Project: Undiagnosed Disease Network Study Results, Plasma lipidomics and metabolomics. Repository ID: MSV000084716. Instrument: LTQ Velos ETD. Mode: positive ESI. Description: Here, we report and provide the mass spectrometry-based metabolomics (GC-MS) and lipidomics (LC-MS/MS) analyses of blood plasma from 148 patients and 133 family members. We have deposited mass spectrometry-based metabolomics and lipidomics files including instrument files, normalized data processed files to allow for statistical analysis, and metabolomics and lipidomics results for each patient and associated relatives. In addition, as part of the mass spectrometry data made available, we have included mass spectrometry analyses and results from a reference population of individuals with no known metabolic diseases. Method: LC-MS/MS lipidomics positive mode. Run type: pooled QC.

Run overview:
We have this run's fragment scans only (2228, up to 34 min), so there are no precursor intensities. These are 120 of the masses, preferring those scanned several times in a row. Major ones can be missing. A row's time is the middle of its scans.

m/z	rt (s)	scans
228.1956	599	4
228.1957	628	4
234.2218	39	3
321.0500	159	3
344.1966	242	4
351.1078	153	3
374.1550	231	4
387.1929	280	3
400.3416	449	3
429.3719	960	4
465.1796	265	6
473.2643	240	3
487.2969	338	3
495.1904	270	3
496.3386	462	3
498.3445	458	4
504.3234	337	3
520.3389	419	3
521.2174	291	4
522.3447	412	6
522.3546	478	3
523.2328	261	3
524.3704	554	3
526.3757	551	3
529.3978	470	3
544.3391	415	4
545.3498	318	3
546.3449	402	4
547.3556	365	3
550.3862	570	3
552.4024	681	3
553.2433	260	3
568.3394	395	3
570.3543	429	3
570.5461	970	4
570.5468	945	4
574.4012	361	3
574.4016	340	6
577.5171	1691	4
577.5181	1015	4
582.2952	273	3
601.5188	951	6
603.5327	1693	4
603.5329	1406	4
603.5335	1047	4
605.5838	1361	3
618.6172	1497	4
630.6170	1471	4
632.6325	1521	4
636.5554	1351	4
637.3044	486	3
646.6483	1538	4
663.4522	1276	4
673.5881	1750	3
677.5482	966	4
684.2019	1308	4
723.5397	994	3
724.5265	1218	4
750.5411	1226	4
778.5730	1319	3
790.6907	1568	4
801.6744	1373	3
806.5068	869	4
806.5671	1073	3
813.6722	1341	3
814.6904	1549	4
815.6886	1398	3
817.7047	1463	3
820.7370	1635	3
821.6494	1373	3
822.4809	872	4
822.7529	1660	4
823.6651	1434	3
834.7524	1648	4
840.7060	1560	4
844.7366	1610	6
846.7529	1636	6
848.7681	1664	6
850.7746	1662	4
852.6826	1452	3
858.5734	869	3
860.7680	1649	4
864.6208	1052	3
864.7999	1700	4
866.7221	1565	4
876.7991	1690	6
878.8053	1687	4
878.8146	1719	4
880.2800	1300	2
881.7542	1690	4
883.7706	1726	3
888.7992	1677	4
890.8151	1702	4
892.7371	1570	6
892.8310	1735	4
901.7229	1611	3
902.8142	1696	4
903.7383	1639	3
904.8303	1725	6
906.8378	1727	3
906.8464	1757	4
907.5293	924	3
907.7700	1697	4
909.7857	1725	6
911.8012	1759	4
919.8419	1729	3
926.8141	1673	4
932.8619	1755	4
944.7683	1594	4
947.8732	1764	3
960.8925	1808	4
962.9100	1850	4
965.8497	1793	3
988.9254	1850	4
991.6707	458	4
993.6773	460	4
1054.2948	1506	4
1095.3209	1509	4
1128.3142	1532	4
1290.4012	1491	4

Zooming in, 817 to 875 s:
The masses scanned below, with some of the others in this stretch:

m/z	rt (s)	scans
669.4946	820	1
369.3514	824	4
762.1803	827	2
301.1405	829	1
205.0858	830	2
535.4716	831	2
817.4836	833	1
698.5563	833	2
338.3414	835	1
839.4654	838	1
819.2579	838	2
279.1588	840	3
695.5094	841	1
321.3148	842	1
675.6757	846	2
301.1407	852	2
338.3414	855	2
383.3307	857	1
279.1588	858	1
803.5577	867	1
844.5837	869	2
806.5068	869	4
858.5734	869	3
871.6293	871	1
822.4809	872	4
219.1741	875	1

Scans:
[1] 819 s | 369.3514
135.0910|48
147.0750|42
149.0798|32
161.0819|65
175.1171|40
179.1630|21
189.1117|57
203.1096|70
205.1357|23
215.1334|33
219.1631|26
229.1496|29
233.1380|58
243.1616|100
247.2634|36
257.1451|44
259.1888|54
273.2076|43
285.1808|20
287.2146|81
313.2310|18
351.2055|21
The ion is C27H45+. A better scan would help confirm this. Some main peaks are unassigned, so the spectrum may be mixed.

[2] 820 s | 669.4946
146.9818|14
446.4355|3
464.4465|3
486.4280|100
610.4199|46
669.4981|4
A weak lead: SM 30:1;O2, C35H71N2O6P, [M+Na]+. Confidence 0.54.
Peak formulas, by exact mass: 146.9818: C2H5NaO4P+; 486.4280: C30H57NNaO2+; 610.4199: C32H62NNaO6P+ (loss of C3H9N); 669.4981: precursor

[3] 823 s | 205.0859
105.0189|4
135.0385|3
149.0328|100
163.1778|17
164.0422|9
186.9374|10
Best ion formula, uncertain: C12H13O3+. A better scan would help confirm this. Some main peaks are unassigned, so the spectrum may be mixed.

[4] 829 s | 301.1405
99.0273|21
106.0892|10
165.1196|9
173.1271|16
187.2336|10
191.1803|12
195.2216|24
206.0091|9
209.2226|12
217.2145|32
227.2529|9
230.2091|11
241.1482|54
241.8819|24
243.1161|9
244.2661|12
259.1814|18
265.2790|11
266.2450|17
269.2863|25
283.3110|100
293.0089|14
Best ion formula, uncertain: C16H22NaO4+. A better scan would help confirm this. Some main peaks are unassigned, so the spectrum may be mixed.

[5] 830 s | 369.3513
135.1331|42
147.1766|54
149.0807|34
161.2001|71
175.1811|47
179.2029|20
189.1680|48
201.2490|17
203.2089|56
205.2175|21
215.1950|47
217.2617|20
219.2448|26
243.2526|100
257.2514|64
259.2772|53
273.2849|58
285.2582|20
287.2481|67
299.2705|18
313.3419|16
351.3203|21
The ion is C27H45+. A better scan would help confirm this. Some main peaks are unassigned, so the spectrum may be mixed.

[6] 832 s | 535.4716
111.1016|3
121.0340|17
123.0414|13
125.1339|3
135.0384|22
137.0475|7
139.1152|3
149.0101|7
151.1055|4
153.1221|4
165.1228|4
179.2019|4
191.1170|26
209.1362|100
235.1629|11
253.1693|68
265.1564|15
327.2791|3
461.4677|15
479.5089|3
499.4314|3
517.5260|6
The ion is C34H63O4+. A better scan would help confirm this. Some main peaks are unassigned, so the spectrum may be mixed.

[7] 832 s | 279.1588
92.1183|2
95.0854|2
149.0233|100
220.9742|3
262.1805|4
C16H23O4+; most likely C16H22O4 as [M+H]+. No structure assigned. Confidence 0.98. Class: Benzene and substituted derivatives.
Peak formulas, by exact mass: 149.0233: C8H5O3+

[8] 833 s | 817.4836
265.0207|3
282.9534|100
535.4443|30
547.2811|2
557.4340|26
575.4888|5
Best ion formula, uncertain: C40H75NaO13P+. A better scan would help confirm this.

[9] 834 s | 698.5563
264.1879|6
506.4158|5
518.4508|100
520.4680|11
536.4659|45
The ion is C40H76NO8+. A better scan would help confirm this.

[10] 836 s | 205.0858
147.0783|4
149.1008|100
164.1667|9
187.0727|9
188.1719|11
Best ion formula, uncertain: C12H13O3+. A better scan would help confirm this. Some main peaks are unassigned, so the spectrum may be mixed.

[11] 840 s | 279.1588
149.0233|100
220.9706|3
C16H23O4+; most likely C16H22O4 as [M+H]+. No structure assigned. Confidence 0.77. Class: Benzene and substituted derivatives.
Possible structures for C16H22O4 [M+H]+ (probability): Dibutyl phthalate, CCCCOC(=O)c1ccccc1C(=O)OCCCC (27%); Diisobutyl phthalate, CC(C)COC(=O)c1ccccc1C(=O)OCC(C)C (7%); Octyl hydrogen phthalate, CCCCCCCCOC(=O)c1ccccc1C(=O)O (5%); none of these (61%)
Peak formulas, by exact mass: 149.0233: C8H5O3+

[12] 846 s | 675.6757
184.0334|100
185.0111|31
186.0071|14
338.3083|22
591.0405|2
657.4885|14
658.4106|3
The ion is C44H87N2O2+. A better scan would help confirm this. Some main peaks are unassigned, so the spectrum may be mixed.

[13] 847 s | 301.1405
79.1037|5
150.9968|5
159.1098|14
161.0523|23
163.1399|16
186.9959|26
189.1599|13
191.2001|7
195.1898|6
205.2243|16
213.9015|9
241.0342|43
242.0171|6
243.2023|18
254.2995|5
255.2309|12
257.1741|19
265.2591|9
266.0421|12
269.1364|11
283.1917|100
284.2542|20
The ion is C16H22NaO4+. This ion alone may not settle the call. Some main peaks are unassigned, so the spectrum may be mixed.

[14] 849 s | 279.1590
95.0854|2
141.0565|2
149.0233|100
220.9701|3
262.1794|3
C16H23O4+; most likely C16H22O4 as [M+H]+. No structure assigned. Confidence 0.97. Class: Benzene and substituted derivatives.
Peak formulas, by exact mass: 149.0233: C8H5O3+

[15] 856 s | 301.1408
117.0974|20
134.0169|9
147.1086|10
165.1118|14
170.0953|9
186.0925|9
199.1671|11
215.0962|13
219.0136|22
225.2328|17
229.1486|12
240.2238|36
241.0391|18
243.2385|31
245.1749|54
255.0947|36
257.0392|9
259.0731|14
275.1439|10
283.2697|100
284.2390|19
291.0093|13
The ion is C16H22NaO4+. This ion alone may not settle the call. Some main peaks are unassigned, so the spectrum may be mixed.

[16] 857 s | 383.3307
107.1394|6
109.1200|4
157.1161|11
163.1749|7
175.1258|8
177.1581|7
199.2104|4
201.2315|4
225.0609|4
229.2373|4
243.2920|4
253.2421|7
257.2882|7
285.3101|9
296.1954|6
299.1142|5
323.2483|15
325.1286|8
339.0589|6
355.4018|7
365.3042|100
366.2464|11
Best ion formula, uncertain: C27H43O+. A better scan would help confirm this. Some main peaks are unassigned, so the spectrum may be mixed.

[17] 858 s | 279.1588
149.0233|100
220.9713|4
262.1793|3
C16H23O4+; most likely C16H22O4 as [M+H]+. No structure assigned. Confidence 0.77. Class: Benzene and substituted derivatives.
Possible structures for C16H22O4 [M+H]+ (probability): Diisobutyl phthalate, CC(C)COC(=O)c1ccccc1C(=O)OCC(C)C (28%); Dibutyl phthalate, CCCCOC(=O)c1ccccc1C(=O)OCCCC (10%); Octyl hydrogen phthalate, CCCCCCCCOC(=O)c1ccccc1C(=O)O (7%); none of these (55%)
Peak formulas, by exact mass: 149.0233: C8H5O3+

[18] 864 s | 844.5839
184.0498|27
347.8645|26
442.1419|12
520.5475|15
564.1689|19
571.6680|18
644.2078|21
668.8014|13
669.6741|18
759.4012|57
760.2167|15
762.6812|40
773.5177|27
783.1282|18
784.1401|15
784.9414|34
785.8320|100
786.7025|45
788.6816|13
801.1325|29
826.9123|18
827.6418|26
Best ion formula, uncertain: C49H83NO8P+. Some main peaks are unassigned, so the spectrum may be mixed.

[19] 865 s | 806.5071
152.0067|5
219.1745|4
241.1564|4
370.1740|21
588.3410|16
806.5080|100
Tentatively CC(C)Cc1cc(Cn2c(=O)n(Cc3cc(CC(C)C)c(O)c(C(C)(C)C)c3)c(=O)n(Cc3cc(CC(C)C)c(O)c(C(C)(C)C)c3)c2=O)cc(C(C)(C)C)c1O or a related isomer (C48H69N3O6, [M+Na]+). Confidence 0.51. Class: Benzene and substituted derivatives.
Peak formulas, by exact mass: 152.0067: C3H3N3NaO3+; 219.1745: C15H23O+; 241.1564: C15H22NaO+; 370.1740: C18H25N3NaO4+; 806.5080: precursor

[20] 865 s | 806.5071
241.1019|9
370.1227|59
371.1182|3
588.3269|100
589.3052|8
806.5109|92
Best ion formula, uncertain: C48H69N3NaO6+. A better scan would help confirm this.

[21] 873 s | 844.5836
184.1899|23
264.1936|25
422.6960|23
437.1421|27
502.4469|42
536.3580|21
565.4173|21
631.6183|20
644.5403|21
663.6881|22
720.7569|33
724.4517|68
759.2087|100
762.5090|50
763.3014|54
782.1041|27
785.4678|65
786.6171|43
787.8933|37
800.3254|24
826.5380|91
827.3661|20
Best ion formula, uncertain: C49H83NO8P+. Some main peaks are unassigned, so the spectrum may be mixed.

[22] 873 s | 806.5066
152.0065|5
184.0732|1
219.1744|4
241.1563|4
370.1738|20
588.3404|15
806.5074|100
Tentatively CC(C)Cc1cc(Cn2c(=O)n(Cc3cc(CC(C)C)c(O)c(C(C)(C)C)c3)c(=O)n(Cc3cc(CC(C)C)c(O)c(C(C)(C)C)c3)c2=O)cc(C(C)(C)C)c1O or a related isomer (C48H69N3O6, [M+Na]+). Confidence 0.51. Class: Benzene and substituted derivatives.
Peak formulas, by exact mass: 152.0065: C3H3N3NaO3+; 219.1744: C15H23O+; 241.1563: C15H22NaO+; 370.1738: C18H25N3NaO4+; 588.3404: C33H47N3NaO5+; 806.5074: precursor

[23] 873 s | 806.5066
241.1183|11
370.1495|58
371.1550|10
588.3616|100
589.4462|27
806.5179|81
Best ion formula, uncertain: C48H69N3NaO6+. A better scan would help confirm this.

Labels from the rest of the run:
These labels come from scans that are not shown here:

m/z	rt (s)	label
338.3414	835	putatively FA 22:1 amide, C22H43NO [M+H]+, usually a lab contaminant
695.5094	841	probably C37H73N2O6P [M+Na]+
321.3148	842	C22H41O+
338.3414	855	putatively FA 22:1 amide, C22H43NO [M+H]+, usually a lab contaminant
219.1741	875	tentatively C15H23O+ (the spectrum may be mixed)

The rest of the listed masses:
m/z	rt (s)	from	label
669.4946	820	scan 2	tentatively SM 30:1;O2, C35H71N2O6P [M+Na]+
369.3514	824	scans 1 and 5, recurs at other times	probably C27H45+ (the spectrum may be mixed) (perhaps background, or a peak's tail)
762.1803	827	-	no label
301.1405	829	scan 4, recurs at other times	tentatively C16H22NaO4+ (the spectrum may be mixed) (perhaps background, or a peak's tail)
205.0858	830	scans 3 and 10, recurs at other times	tentatively C12H13O3+ (the spectrum may be mixed) (perhaps background, or a peak's tail)
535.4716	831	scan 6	probably C34H63O4+ (the spectrum may be mixed)
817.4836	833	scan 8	tentatively C40H75NaO13P+
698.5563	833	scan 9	probably C40H76NO8+
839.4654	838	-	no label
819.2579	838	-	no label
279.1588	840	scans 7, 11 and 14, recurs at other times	probably C16H22O4 [M+H]+ (perhaps background, or a peak's tail)
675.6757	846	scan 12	probably C44H87N2O2+ (the spectrum may be mixed)
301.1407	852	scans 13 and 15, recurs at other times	probably C16H22NaO4+ (the spectrum may be mixed) (perhaps background, or a peak's tail)
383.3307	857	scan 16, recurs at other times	tentatively C27H43O+ (the spectrum may be mixed) (perhaps background, or a peak's tail)
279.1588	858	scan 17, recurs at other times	probably C16H22O4 [M+H]+ (perhaps background, or a peak's tail)
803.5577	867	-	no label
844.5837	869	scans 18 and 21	tentatively C49H83NO8P+ (the spectrum may be mixed)
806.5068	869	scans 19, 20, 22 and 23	tentatively CC(C)Cc1cc(Cn2c(=O)n(Cc3cc(CC(C)C)c(O)c(C(C)(C)C)c3)c(=O)n(Cc3cc(CC(C)C)c(O)c(C(C)(C)C)c3)c2=O)cc(C(C)(C)C)c1O or an isomer, C48H69N3O6 [M+Na]+, usually a lab contaminant
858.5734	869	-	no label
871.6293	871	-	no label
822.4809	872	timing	probably [M+K]+ of the molecule that gives 806.5068 (C48H69N3O6), usually a lab contaminant

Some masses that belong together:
- At 869 s, 2 masses probably come from one molecule, tentatively CC(C)Cc1cc(Cn2c(=O)n(Cc3cc(CC(C)C)c(O)c(C(C)(C)C)c3)c(=O)n(Cc3cc(CC(C)C)c(O)c(C(C)(C)C)c3)c2=O)cc(C(C)(C)C)c1O or an isomer (C48H69N3O6), usually a lab contaminant: 806.5068 [M+Na]+ and 822.4809 [M+K]+.